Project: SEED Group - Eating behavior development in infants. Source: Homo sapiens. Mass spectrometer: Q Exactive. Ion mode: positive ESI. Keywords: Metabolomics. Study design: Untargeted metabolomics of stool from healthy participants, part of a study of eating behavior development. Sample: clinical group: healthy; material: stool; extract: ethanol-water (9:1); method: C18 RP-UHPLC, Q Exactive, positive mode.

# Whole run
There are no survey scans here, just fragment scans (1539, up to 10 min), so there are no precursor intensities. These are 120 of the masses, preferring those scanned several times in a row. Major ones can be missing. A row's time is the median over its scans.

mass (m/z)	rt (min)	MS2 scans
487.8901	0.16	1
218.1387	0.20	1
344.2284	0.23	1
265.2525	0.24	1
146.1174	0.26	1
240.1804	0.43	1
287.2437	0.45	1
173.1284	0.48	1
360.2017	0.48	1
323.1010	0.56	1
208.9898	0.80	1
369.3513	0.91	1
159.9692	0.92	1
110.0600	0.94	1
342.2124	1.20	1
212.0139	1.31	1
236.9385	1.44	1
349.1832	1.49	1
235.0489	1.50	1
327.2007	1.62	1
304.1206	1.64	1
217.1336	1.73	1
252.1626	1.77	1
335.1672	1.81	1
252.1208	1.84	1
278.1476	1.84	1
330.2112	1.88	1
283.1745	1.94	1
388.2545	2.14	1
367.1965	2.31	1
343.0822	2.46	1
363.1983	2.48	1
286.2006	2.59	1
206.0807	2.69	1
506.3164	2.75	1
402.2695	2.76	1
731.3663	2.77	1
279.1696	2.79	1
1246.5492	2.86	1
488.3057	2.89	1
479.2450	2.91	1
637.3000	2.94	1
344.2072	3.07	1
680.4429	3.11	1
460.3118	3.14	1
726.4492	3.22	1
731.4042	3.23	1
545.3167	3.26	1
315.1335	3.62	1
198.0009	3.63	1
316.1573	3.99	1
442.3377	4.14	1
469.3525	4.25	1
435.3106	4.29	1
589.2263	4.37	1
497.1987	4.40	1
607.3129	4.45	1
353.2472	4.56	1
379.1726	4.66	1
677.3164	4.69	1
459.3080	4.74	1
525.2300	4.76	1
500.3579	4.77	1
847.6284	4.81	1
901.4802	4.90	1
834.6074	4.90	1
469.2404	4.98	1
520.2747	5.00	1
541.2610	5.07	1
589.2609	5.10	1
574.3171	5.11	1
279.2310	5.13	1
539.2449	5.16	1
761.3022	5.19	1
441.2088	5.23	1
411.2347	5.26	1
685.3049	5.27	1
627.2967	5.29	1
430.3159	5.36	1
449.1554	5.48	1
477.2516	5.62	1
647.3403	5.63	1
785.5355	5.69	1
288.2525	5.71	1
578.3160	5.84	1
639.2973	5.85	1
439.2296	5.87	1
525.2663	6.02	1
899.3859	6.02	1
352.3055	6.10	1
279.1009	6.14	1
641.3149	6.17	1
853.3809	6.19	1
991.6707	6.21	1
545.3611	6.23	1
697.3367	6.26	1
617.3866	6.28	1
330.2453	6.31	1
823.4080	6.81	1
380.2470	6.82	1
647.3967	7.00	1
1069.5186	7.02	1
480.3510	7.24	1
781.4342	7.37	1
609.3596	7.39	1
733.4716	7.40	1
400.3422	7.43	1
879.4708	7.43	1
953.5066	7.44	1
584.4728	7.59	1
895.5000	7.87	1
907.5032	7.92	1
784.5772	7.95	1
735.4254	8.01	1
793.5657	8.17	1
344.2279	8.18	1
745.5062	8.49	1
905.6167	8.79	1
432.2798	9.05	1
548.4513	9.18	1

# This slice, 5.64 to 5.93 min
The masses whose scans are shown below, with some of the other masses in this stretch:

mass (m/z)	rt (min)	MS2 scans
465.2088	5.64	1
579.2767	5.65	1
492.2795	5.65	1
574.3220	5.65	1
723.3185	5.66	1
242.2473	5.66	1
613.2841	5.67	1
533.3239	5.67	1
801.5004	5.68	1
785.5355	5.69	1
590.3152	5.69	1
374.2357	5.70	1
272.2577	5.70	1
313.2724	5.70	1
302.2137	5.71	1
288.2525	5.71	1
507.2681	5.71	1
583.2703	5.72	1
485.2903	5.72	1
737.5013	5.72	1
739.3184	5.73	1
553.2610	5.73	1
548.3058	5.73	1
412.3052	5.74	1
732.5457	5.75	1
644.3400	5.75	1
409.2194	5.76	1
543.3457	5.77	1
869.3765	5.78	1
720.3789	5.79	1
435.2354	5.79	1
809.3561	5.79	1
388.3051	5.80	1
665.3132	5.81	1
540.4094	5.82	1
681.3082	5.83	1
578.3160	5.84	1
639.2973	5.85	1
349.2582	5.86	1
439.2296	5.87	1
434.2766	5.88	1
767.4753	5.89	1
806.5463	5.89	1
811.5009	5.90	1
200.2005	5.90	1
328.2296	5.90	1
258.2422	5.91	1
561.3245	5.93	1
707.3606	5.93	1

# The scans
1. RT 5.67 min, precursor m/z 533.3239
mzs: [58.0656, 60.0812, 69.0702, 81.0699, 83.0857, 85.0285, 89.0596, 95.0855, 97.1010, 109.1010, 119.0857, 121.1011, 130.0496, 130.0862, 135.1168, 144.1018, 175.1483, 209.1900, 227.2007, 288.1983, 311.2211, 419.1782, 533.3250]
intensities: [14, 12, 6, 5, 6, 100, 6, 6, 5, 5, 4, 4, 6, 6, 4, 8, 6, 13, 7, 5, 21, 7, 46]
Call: Ion formula probably C26H49N2O7S+.
Annotated peaks:
m/z 533.3250 C26H49N2O7S+ (precursor)
m/z 311.2211 C18H31O4+
m/z 288.1983 C15H30NO2S+
m/z 227.2007 C14H27O2+
m/z 209.1900 C14H25O+
m/z 175.1483 C13H19+
m/z 144.1018 C7H14NO2+
m/z 135.1168 C10H15+
m/z 130.0862 C6H12NO2+
m/z 130.0496 C5H8NO3+
m/z 121.1011 C9H13+
m/z 119.0857 C9H11+
m/z 109.1010 C8H13+
m/z 97.1010 C7H13+
m/z 95.0855 C7H11+
m/z 85.0285 C4H5O2+
m/z 83.0857 C6H11+
m/z 81.0699 C6H9+
m/z 69.0702 C5H9+
m/z 60.0812 C3H10N+
m/z 58.0656 C3H8N+

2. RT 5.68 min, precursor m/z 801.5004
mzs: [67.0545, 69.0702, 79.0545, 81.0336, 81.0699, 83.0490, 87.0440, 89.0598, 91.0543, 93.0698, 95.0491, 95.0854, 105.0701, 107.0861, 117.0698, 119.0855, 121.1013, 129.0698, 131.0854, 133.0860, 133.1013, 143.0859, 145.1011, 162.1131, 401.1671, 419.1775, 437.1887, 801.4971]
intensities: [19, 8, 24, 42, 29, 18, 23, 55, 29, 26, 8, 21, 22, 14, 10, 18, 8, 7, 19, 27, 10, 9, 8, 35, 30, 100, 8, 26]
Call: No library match. No formula scored well. Fragments with one fitting formula: 162.1131 C7H16NO3+, 145.1011 C11H13+, 143.0859 C11H11+, 131.0854 C10H11+, 129.0698 C10H9+, 121.1013 C9H13+, 119.0855 C9H11+, 117.0698 C9H9+, 107.0861 C8H11+, 105.0701 C8H9+, 95.0854 C7H11+, 95.0491 C6H7O+, 93.0698 C7H9+, 91.0543 C7H7+, 89.0598 C4H9O2+, 87.0440 C4H7O2+, 83.0490 C5H7O+, 81.0699 C6H9+, 81.0336 C5H5O+, 79.0545 C6H7+, 69.0702 C5H9+, 67.0545 C5H7+. Often a marker: 91.0543 (benzyl or tropylium), 89.0598 (polyethylene glycol unit); isomers are possible.

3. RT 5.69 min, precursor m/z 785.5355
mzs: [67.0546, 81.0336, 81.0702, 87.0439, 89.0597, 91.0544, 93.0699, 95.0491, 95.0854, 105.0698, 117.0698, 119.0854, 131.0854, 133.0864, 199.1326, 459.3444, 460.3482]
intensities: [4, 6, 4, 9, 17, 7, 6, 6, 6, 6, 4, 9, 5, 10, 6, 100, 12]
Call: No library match. No formula scored well. Fragments with one fitting formula: 131.0854 C10H11+, 119.0854 C9H11+, 105.0698 C8H9+, 95.0854 C7H11+, 95.0491 C6H7O+, 93.0699 C7H9+, 91.0544 C7H7+, 89.0597 C4H9O2+, 87.0439 C4H7O2+, 81.0336 C5H5O+. Often a marker: 89.0597 (polyethylene glycol unit); isomers are possible.

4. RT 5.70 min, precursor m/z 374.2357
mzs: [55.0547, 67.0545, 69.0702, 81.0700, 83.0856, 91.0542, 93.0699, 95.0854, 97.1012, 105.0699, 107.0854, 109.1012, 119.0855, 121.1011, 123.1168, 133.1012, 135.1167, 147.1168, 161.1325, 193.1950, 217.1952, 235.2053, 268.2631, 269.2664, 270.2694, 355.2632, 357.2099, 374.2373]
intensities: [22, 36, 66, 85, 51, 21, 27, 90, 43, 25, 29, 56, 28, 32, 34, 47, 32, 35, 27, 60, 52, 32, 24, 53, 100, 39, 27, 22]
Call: C19H36NO4S+; most likely C19H35NO4S as [M+H]+. No structure assigned.
Annotated peaks:
m/z 374.2373 C19H36NO4S+ (precursor)
m/z 357.2099 C19H33O4S+
m/z 268.2631 C17H34NO+
m/z 235.2053 C16H27O+
m/z 217.1952 C16H25+
m/z 193.1950 C14H25+
m/z 161.1325 C12H17+
m/z 147.1168 C11H15+
m/z 135.1167 C10H15+
m/z 123.1168 C9H15+
m/z 121.1011 C9H13+
m/z 119.0855 C9H11+
m/z 109.1012 C8H13+
m/z 107.0854 C8H11+
m/z 105.0699 C8H9+
m/z 97.1012 C7H13+
m/z 95.0854 C7H11+
m/z 93.0699 C7H9+
m/z 91.0542 C7H7+
m/z 83.0856 C6H11+
m/z 81.0700 C6H9+
m/z 69.0702 C5H9+
m/z 67.0545 C5H7+
m/z 55.0547 C4H7+
Chance of each structure for C19H35NO4S [M+H]+:
CCCCCCC=CCCCCCC(CC(=O)O)SCC(N)C(=O)O (in silico): 0.10
other: 0.90

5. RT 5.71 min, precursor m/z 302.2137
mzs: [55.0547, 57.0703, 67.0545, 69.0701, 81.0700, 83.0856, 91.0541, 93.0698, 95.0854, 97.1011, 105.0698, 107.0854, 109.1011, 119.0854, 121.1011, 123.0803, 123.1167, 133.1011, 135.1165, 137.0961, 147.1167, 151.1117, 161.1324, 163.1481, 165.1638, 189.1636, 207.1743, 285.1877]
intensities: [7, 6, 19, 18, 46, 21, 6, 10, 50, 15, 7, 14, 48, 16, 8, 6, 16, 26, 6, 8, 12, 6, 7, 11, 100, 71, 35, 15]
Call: Ion formula probably C16H32NO2S+. A better scan would help confirm this.
Annotated peaks:
m/z 285.1877 C16H29O2S+
m/z 207.1743 C14H23O+
m/z 189.1636 C14H21+
m/z 165.1638 C12H21+
m/z 163.1481 C12H19+
m/z 161.1324 C12H17+
m/z 151.1117 C10H15O+
m/z 147.1167 C11H15+
m/z 137.0961 C9H13O+
m/z 135.1165 C10H15+
m/z 123.1167 C9H15+
m/z 123.0803 C8H11O+
m/z 121.1011 C9H13+
m/z 119.0854 C9H11+
m/z 109.1011 C8H13+
m/z 107.0854 C8H11+
m/z 105.0698 C8H9+
m/z 97.1011 C7H13+
m/z 95.0854 C7H11+
m/z 93.0698 C7H9+
m/z 91.0541 C7H7+
m/z 83.0856 C6H11+
m/z 81.0700 C6H9+
m/z 69.0701 C5H9+
m/z 67.0545 C5H7+
m/z 57.0703 C4H9+
m/z 55.0547 C4H7+

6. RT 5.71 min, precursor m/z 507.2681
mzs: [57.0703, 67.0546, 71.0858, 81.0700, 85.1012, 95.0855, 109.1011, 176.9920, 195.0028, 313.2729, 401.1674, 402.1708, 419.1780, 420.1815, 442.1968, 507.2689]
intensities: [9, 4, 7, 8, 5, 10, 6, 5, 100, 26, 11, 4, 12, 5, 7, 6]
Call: Likely the lipid LPG 16:0 (C22H45O9P, [M+Na]+).
Annotated peaks:
m/z 507.2689 C22H45NaO9P+ (precursor)
m/z 313.2729 C19H37O3+
m/z 195.0028 C3H9NaO6P+
m/z 176.9920 C3H7NaO5P+
m/z 109.1011 C8H13+
m/z 95.0855 C7H11+
m/z 85.1012 C6H13+
m/z 81.0700 C6H9+
m/z 71.0858 C5H11+
m/z 67.0546 C5H7+
m/z 57.0703 C4H9+

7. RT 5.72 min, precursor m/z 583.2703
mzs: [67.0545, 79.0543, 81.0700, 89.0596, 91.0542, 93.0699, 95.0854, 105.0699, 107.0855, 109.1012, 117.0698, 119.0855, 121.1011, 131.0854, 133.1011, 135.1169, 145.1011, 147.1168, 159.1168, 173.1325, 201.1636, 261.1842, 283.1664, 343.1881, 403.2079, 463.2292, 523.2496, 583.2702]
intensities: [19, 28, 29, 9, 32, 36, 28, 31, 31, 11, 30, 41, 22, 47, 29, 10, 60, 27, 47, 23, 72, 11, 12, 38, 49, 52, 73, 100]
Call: Ion formula probably C27H44NaO12+. This ion alone may not settle the call.
Annotated peaks:
m/z 583.2702 C27H44NaO12+ (precursor)
m/z 523.2496 C25H40NaO10+
m/z 463.2292 C23H36NaO8+
m/z 403.2079 C21H32NaO6+
m/z 343.1881 C19H28NaO4+
m/z 283.1664 C17H24NaO2+
m/z 261.1842 C17H25O2+
m/z 201.1636 C15H21+
m/z 173.1325 C13H17+
m/z 159.1168 C12H15+
m/z 147.1168 C11H15+
m/z 145.1011 C11H13+
m/z 135.1169 C10H15+
m/z 131.0854 C10H11+
m/z 121.1011 C9H13+
m/z 119.0855 C9H11+
m/z 117.0698 C9H9+
m/z 109.1012 C8H13+
m/z 107.0855 C8H11+
m/z 105.0699 C8H9+
m/z 95.0854 C7H11+
m/z 93.0699 C7H9+
m/z 91.0542 C7H7+
m/z 89.0596 C4H9O2+
m/z 81.0700 C6H9+
m/z 79.0543 C6H7+
m/z 67.0545 C5H7+

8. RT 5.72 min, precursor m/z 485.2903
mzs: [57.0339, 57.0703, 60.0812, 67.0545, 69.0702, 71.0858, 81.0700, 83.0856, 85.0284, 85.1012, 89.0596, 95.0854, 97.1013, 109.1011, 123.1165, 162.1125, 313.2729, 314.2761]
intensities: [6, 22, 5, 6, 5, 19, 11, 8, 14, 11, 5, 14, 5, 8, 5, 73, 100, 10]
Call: Ion formula probably C29H41O6+. A better scan would help confirm this.

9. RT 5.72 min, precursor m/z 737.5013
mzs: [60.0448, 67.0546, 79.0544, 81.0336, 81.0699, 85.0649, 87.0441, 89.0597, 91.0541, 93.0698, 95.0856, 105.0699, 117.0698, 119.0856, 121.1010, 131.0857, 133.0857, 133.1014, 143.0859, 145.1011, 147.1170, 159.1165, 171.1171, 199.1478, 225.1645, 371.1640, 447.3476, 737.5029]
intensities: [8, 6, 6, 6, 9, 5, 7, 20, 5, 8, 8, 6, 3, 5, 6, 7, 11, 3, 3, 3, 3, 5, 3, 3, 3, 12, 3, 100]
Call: Likely PPG (12), CC(O)COC(C)COC(C)COC(C)COC(C)COC(C)COC(C)COC(C)COC(C)COC(C)COC(C)COC(C)CO (C36H74O13, [M+Na]+). Class: Organooxygen compounds. This ion alone may not settle the call.
Annotated peaks:
m/z 737.5029 C36H74NaO13+ (precursor)
m/z 225.1645 C17H21+
m/z 199.1478 C15H19+
m/z 171.1171 C13H15+
m/z 159.1165 C12H15+
m/z 147.1170 C11H15+
m/z 145.1011 C11H13+
m/z 143.0859 C11H11+
m/z 131.0857 C10H11+
m/z 121.1010 C9H13+
m/z 119.0856 C9H11+
m/z 117.0698 C9H9+
m/z 105.0699 C8H9+
m/z 95.0856 C7H11+
m/z 93.0698 C7H9+
m/z 91.0541 C7H7+
m/z 89.0597 C4H9O2+
m/z 87.0441 C4H7O2+
m/z 85.0649 C5H9O+
m/z 81.0699 C6H9+
m/z 81.0336 C5H5O+
m/z 79.0544 C6H7+
m/z 67.0546 C5H7+

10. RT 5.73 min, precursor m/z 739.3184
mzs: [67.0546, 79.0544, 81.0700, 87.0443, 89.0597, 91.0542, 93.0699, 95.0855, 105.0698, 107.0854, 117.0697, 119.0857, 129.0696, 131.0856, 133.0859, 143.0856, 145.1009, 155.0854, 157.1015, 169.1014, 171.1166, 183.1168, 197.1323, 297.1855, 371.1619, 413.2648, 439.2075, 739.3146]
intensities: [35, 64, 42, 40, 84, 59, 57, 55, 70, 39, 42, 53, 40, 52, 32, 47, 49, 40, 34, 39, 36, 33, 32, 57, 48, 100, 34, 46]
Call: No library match. No formula scored well. Fragments with one fitting formula: 171.1166 C13H15+, 169.1014 C13H13+, 157.1015 C12H13+, 155.0854 C12H11+, 145.1009 C11H13+, 143.0856 C11H11+, 131.0856 C10H11+, 129.0696 C10H9+, 119.0857 C9H11+, 117.0697 C9H9+, 107.0854 C8H11+, 105.0698 C8H9+, 95.0855 C7H11+, 93.0699 C7H9+, 91.0542 C7H7+, 89.0597 C4H9O2+, 87.0443 C4H7O2+, 81.0700 C6H9+, 79.0544 C6H7+, 67.0546 C5H7+. Often a marker: 91.0542 (benzyl or tropylium), 89.0597 (polyethylene glycol unit); isomers are possible.

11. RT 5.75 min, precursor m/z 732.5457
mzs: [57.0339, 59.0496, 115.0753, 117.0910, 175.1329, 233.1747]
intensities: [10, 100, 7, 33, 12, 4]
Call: Elutes with scan 9, and together they fit one molecule, C36H74O13, as [M+Na]+ there and [M+NH4]+ here. Best structure, with high confidence: PPG (12), CC(O)COC(C)COC(C)COC(C)COC(C)COC(C)COC(C)COC(C)COC(C)COC(C)COC(C)COC(C)CO (C36H74O13, [M+NH4]+).
Annotated peaks:
m/z 233.1747 C12H25O4+
m/z 175.1329 C9H19O3+
m/z 117.0910 C6H13O2+
m/z 115.0753 C6H11O2+
m/z 59.0496 C3H7O+
m/z 57.0339 C3H5O+
Chance of each structure for C36H74O13 [M+NH4]+:
PPG (12), CC(O)COC(C)COC(C)COC(C)COC(C)COC(C)COC(C)COC(C)COC(C)COC(C)COC(C)COC(C)CO: 0.95
other: 0.05

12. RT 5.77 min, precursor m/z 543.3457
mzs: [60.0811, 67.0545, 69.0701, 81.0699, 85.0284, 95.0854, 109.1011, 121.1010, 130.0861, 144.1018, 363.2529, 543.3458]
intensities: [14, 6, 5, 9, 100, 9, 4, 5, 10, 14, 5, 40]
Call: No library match. Formula candidates: C28H51N2O6S+ 0.65. If C28H51N2O6S+: peaks explained: 363.2529 C22H35O4+, 144.1018 C7H14NO2+, 130.0861 C6H12NO2+, 121.1010 C9H13+, 109.1011 C8H13+, 95.0854 C7H11+, 85.0284 C4H5O2+, 81.0699 C6H9+, 69.0701 C5H9+, 67.0545 C5H7+, 60.0811 C3H10N+.

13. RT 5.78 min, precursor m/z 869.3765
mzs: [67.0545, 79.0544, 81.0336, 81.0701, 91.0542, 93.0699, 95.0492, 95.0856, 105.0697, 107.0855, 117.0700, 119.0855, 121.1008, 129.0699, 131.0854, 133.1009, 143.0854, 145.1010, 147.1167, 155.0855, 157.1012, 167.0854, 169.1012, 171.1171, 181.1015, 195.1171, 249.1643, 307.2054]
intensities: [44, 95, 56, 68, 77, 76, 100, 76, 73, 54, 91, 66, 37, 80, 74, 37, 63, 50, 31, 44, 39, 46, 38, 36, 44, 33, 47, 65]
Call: Ion formula probably C40H62NaO19+. The call may need more than this one scan.
Annotated peaks:
m/z 307.2054 C22H27O+
m/z 249.1643 C19H21+
m/z 195.1171 C15H15+
m/z 181.1015 C14H13+
m/z 171.1171 C13H15+
m/z 169.1012 C13H13+
m/z 167.0854 C13H11+
m/z 157.1012 C12H13+
m/z 155.0855 C12H11+
m/z 147.1167 C11H15+
m/z 145.1010 C11H13+
m/z 143.0854 C11H11+
m/z 131.0854 C10H11+
m/z 129.0699 C10H9+
m/z 121.1008 C9H13+
m/z 119.0855 C9H11+
m/z 117.0700 C9H9+
m/z 107.0855 C8H11+
m/z 105.0697 C8H9+
m/z 95.0856 C7H11+
m/z 95.0492 C6H7O+
m/z 93.0699 C7H9+
m/z 91.0542 C7H7+
m/z 81.0701 C6H9+
m/z 81.0336 C5H5O+
m/z 79.0544 C6H7+
m/z 67.0545 C5H7+

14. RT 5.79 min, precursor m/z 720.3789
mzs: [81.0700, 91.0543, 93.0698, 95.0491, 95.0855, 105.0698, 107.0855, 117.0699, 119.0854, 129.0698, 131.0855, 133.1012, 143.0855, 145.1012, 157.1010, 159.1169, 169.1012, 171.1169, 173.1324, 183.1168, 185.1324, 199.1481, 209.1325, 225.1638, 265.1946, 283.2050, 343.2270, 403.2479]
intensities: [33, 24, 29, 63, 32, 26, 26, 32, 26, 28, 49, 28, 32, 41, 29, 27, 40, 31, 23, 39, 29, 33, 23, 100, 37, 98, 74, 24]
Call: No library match. Formula candidates: C34H58NO15+ 0.72. The first would be C34H54O15 as [M+NH4]+. If C34H58NO15+: assigned ions: 403.2479 C24H35O5+, 343.2270 C22H31O3+, 283.2050 C20H27O+, 265.1946 C20H25+, 225.1638 C17H21+, 209.1325 C16H17+, 199.1481 C15H19+, 185.1324 C14H17+, 183.1168 C14H15+, 173.1324 C13H17+, 171.1169 C13H15+, 169.1012 C13H13+, 159.1169 C12H15+, 157.1010 C12H13+, 145.1012 C11H13+, 143.0855 C11H11+, 131.0855 C10H11+, 129.0698 C10H9+, 119.0854 C9H11+, 117.0699 C9H9+, 107.0855 C8H11+, 105.0698 C8H9+, 95.0855 C7H11+, 95.0491 C6H7O+, 93.0698 C7H9+, 91.0543 C7H7+, 81.0700 C6H9+.

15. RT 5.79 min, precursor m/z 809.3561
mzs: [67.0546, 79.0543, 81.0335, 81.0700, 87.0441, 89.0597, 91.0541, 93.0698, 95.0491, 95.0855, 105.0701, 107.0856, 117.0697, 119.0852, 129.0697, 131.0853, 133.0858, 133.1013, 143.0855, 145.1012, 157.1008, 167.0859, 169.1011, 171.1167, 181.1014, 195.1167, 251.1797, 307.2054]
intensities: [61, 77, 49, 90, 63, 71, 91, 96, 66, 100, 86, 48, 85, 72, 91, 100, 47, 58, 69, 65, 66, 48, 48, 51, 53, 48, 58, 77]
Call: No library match. No formula scored well. Fragments with one fitting formula: 171.1167 C13H15+, 169.1011 C13H13+, 157.1008 C12H13+, 145.1012 C11H13+, 143.0855 C11H11+, 131.0853 C10H11+, 129.0697 C10H9+, 119.0852 C9H11+, 117.0697 C9H9+, 107.0856 C8H11+, 105.0701 C8H9+, 95.0855 C7H11+, 95.0491 C6H7O+, 93.0698 C7H9+, 91.0541 C7H7+, 89.0597 C4H9O2+, 87.0441 C4H7O2+, 81.0700 C6H9+, 81.0335 C5H5O+, 79.0543 C6H7+, 67.0546 C5H7+. Often a marker: 91.0541 (benzyl or tropylium), 89.0597 (polyethylene glycol unit); isomers are possible.

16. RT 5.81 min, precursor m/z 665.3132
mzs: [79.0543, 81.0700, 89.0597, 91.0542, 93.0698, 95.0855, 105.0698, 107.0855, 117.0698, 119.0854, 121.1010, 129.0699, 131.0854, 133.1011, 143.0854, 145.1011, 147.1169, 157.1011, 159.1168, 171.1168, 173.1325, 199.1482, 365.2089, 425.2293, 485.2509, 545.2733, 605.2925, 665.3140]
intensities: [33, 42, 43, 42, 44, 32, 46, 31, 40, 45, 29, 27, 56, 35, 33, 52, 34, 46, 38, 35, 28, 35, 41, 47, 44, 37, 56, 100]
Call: Ion formula probably C32H50NaO13+. This ion alone may not settle the call.
Annotated peaks:
m/z 665.3140 C32H50NaO13+ (precursor)
m/z 605.2925 C30H46NaO11+
m/z 485.2509 C26H38NaO7+
m/z 425.2293 C24H34NaO5+
m/z 365.2089 C22H30NaO3+
m/z 199.1482 C15H19+
m/z 173.1325 C13H17+
m/z 171.1168 C13H15+
m/z 159.1168 C12H15+
m/z 157.1011 C12H13+
m/z 147.1169 C11H15+
m/z 145.1011 C11H13+
m/z 143.0854 C11H11+
m/z 131.0854 C10H11+
m/z 129.0699 C10H9+
m/z 121.1010 C9H13+
m/z 119.0854 C9H11+
m/z 117.0698 C9H9+
m/z 107.0855 C8H11+
m/z 105.0698 C8H9+
m/z 95.0855 C7H11+
m/z 93.0698 C7H9+
m/z 91.0542 C7H7+
m/z 89.0597 C4H9O2+
m/z 81.0700 C6H9+
m/z 79.0543 C6H7+

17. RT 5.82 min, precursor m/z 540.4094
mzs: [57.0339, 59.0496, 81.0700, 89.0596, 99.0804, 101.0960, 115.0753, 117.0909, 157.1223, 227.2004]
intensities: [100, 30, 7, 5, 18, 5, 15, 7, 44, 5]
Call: C27H58NO9+; most likely C27H54O9 as [M+NH4]+. No structure assigned. Class: Organooxygen compounds.
Annotated peaks:
m/z 227.2004 C14H27O2+
m/z 157.1223 C9H17O2+
m/z 117.0909 C6H13O2+
m/z 115.0753 C6H11O2+
m/z 101.0960 C6H13O+
m/z 99.0804 C6H11O+
m/z 89.0596 C4H9O2+
m/z 81.0700 C6H9+
m/z 59.0496 C3H7O+
m/z 57.0339 C3H5O+
Chance of each structure for C27H54O9 [M+NH4]+:
C=CCOCC(C)OCC(C)OCC(C)OCC(C)OCC(C)OCC(C)OCC(C)OCC(C)O (in silico): 0.19
C=CCOC(C)COC(C)COC(C)COC(C)COC(C)COC(C)COC(C)COC(C)CO (in silico): 0.03
other: 0.78

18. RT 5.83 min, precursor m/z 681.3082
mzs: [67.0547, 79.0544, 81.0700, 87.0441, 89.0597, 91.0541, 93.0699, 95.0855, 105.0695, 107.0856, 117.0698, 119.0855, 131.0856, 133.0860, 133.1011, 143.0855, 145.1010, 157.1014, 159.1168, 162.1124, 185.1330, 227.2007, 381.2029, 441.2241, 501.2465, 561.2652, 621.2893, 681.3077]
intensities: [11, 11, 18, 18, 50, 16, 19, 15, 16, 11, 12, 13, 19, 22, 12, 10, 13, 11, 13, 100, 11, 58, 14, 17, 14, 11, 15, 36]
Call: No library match. Formula candidates: C29H49N2O16+ 0.27. Neutral losses: C2H4O2 to 621.2893, C6H12O6 to 501.2465. Fragments with one fitting formula: 162.1124 C7H16NO3+, 159.1168 C12H15+, 157.1014 C12H13+, 145.1010 C11H13+, 143.0855 C11H11+, 131.0856 C10H11+, 119.0855 C9H11+, 117.0698 C9H9+, 107.0856 C8H11+, 105.0695 C8H9+, 95.0855 C7H11+, 93.0699 C7H9+, 91.0541 C7H7+, 89.0597 C4H9O2+, 87.0441 C4H7O2+, 81.0700 C6H9+, 79.0544 C6H7+, 67.0547 C5H7+. Often a marker: 91.0541 (benzyl or tropylium), 89.0597 (polyethylene glycol unit); isomers are possible.

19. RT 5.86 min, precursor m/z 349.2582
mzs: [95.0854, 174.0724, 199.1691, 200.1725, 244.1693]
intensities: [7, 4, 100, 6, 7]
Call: C18H37O6+; most likely C18H36O6 as [M+H]+. No structure assigned.
Annotated peaks:
m/z 199.1691 C12H23O2+
m/z 95.0854 C7H11+
Chance of each structure for C18H36O6 [M+H]+:
2-[2-[2-(2-hydroxyethoxy)ethoxy]ethoxy]ethyl decanoate, CCCCCCCCCC(=O)OCCOCCOCCOCCO: 0.51
other: 0.49

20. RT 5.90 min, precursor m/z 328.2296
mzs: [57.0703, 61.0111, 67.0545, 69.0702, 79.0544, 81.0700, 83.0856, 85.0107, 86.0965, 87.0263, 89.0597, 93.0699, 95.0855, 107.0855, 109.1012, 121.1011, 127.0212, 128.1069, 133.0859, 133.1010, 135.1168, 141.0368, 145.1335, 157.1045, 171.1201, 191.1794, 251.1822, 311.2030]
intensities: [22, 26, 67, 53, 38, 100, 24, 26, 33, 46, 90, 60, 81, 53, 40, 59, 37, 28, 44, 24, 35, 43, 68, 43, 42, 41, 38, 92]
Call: Composition C18H34NO2S+; not identified further.
Annotated peaks:
m/z 311.2030 C18H31O2S+
m/z 251.1822 C16H27S+
m/z 191.1794 C14H23+
m/z 171.1201 C10H19S+
m/z 157.1045 C9H17S+
m/z 141.0368 C7H9OS+
m/z 135.1168 C10H15+
m/z 128.1069 C7H14NO+
m/z 127.0212 C6H7OS+
m/z 121.1011 C9H13+
m/z 109.1012 C8H13+
m/z 107.0855 C8H11+
m/z 95.0855 C7H11+
m/z 93.0699 C7H9+
m/z 87.0263 C4H7S+
m/z 86.0965 C5H12N+
m/z 85.0107 C4H5S+
m/z 83.0856 C6H11+
m/z 81.0700 C6H9+
m/z 79.0544 C6H7+
m/z 69.0702 C5H9+
m/z 67.0545 C5H7+
m/z 61.0111 C2H5S+
m/z 57.0703 C4H9+

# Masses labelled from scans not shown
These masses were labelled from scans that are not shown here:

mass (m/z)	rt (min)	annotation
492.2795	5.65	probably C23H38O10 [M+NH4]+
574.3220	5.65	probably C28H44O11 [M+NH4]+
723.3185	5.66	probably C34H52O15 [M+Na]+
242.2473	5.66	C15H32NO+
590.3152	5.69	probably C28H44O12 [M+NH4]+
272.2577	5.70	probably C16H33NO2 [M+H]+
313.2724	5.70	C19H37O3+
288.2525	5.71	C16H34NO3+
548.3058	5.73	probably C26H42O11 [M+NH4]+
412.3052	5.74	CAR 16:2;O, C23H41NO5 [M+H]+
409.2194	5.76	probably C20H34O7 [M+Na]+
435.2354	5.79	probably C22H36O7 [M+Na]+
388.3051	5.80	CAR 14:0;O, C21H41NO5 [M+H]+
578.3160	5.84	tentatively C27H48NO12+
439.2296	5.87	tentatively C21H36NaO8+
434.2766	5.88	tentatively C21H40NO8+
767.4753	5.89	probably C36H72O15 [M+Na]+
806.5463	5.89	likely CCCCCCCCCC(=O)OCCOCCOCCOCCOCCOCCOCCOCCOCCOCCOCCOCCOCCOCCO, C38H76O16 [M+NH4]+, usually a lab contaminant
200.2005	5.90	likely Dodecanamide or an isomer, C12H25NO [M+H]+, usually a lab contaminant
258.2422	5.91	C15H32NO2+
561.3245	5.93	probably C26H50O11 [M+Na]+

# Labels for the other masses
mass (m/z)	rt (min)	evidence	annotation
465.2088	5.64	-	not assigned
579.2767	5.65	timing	probably [M+Na]+ of the molecule that gives 574.3220 (C28H44O11)
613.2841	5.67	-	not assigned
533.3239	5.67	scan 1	tentatively C26H49N2O7S+
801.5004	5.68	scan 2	not assigned
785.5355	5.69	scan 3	not assigned
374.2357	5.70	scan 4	probably C19H35NO4S [M+H]+
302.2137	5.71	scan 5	tentatively C16H32NO2S+
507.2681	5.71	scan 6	likely LPG 16:0, C22H45O9P [M+Na]+
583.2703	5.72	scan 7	tentatively C27H44NaO12+
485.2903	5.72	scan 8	tentatively C29H41O6+
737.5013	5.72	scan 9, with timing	probably [M+Na]+ of the molecule that gives 732.5457 (PPG (12)), usually a lab contaminant
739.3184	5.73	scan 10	not assigned
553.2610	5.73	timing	probably [M+Na]+ of the molecule that gives 548.3058 (C26H42O11)
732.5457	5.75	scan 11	PPG (12), C36H74O13 [M+NH4]+, usually a lab contaminant
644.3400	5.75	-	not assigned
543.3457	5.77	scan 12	not assigned
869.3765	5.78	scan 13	tentatively C40H62NaO19+
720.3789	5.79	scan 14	not assigned
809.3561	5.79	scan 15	not assigned
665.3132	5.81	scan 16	tentatively C32H50NaO13+
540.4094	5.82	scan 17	probably C27H54O9 [M+NH4]+
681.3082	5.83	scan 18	not assigned
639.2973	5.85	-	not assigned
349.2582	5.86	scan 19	probably C18H36O6 [M+H]+
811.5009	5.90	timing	probably [M+Na]+ of the molecule that gives 806.5463 (C38H76O16), usually a lab contaminant
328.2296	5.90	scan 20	C18H34NO2S+
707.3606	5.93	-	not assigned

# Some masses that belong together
- At 5.65 min, 2 masses probably come from one molecule, C28H44O11: 574.3220 [M+NH4]+ and 579.2767 [M+Na]+.
- At 5.73 min, 2 masses probably come from one molecule, C26H42O11: 548.3058 [M+NH4]+ and 553.2610 [M+Na]+.
- At 5.75 min, 2 masses probably come from one molecule, PPG (12) (C36H74O13), usually a lab contaminant: 732.5457 [M+NH4]+ and 737.5013 [M+Na]+.
- At 5.89 min, 2 masses probably come from one molecule, likely CCCCCCCCCC(=O)OCCOCCOCCOCCOCCOCCOCCOCCOCCOCCOCCOCCOCCOCCO (C38H76O16), usually a lab contaminant: 806.5463 [M+NH4]+ and 811.5009 [M+Na]+.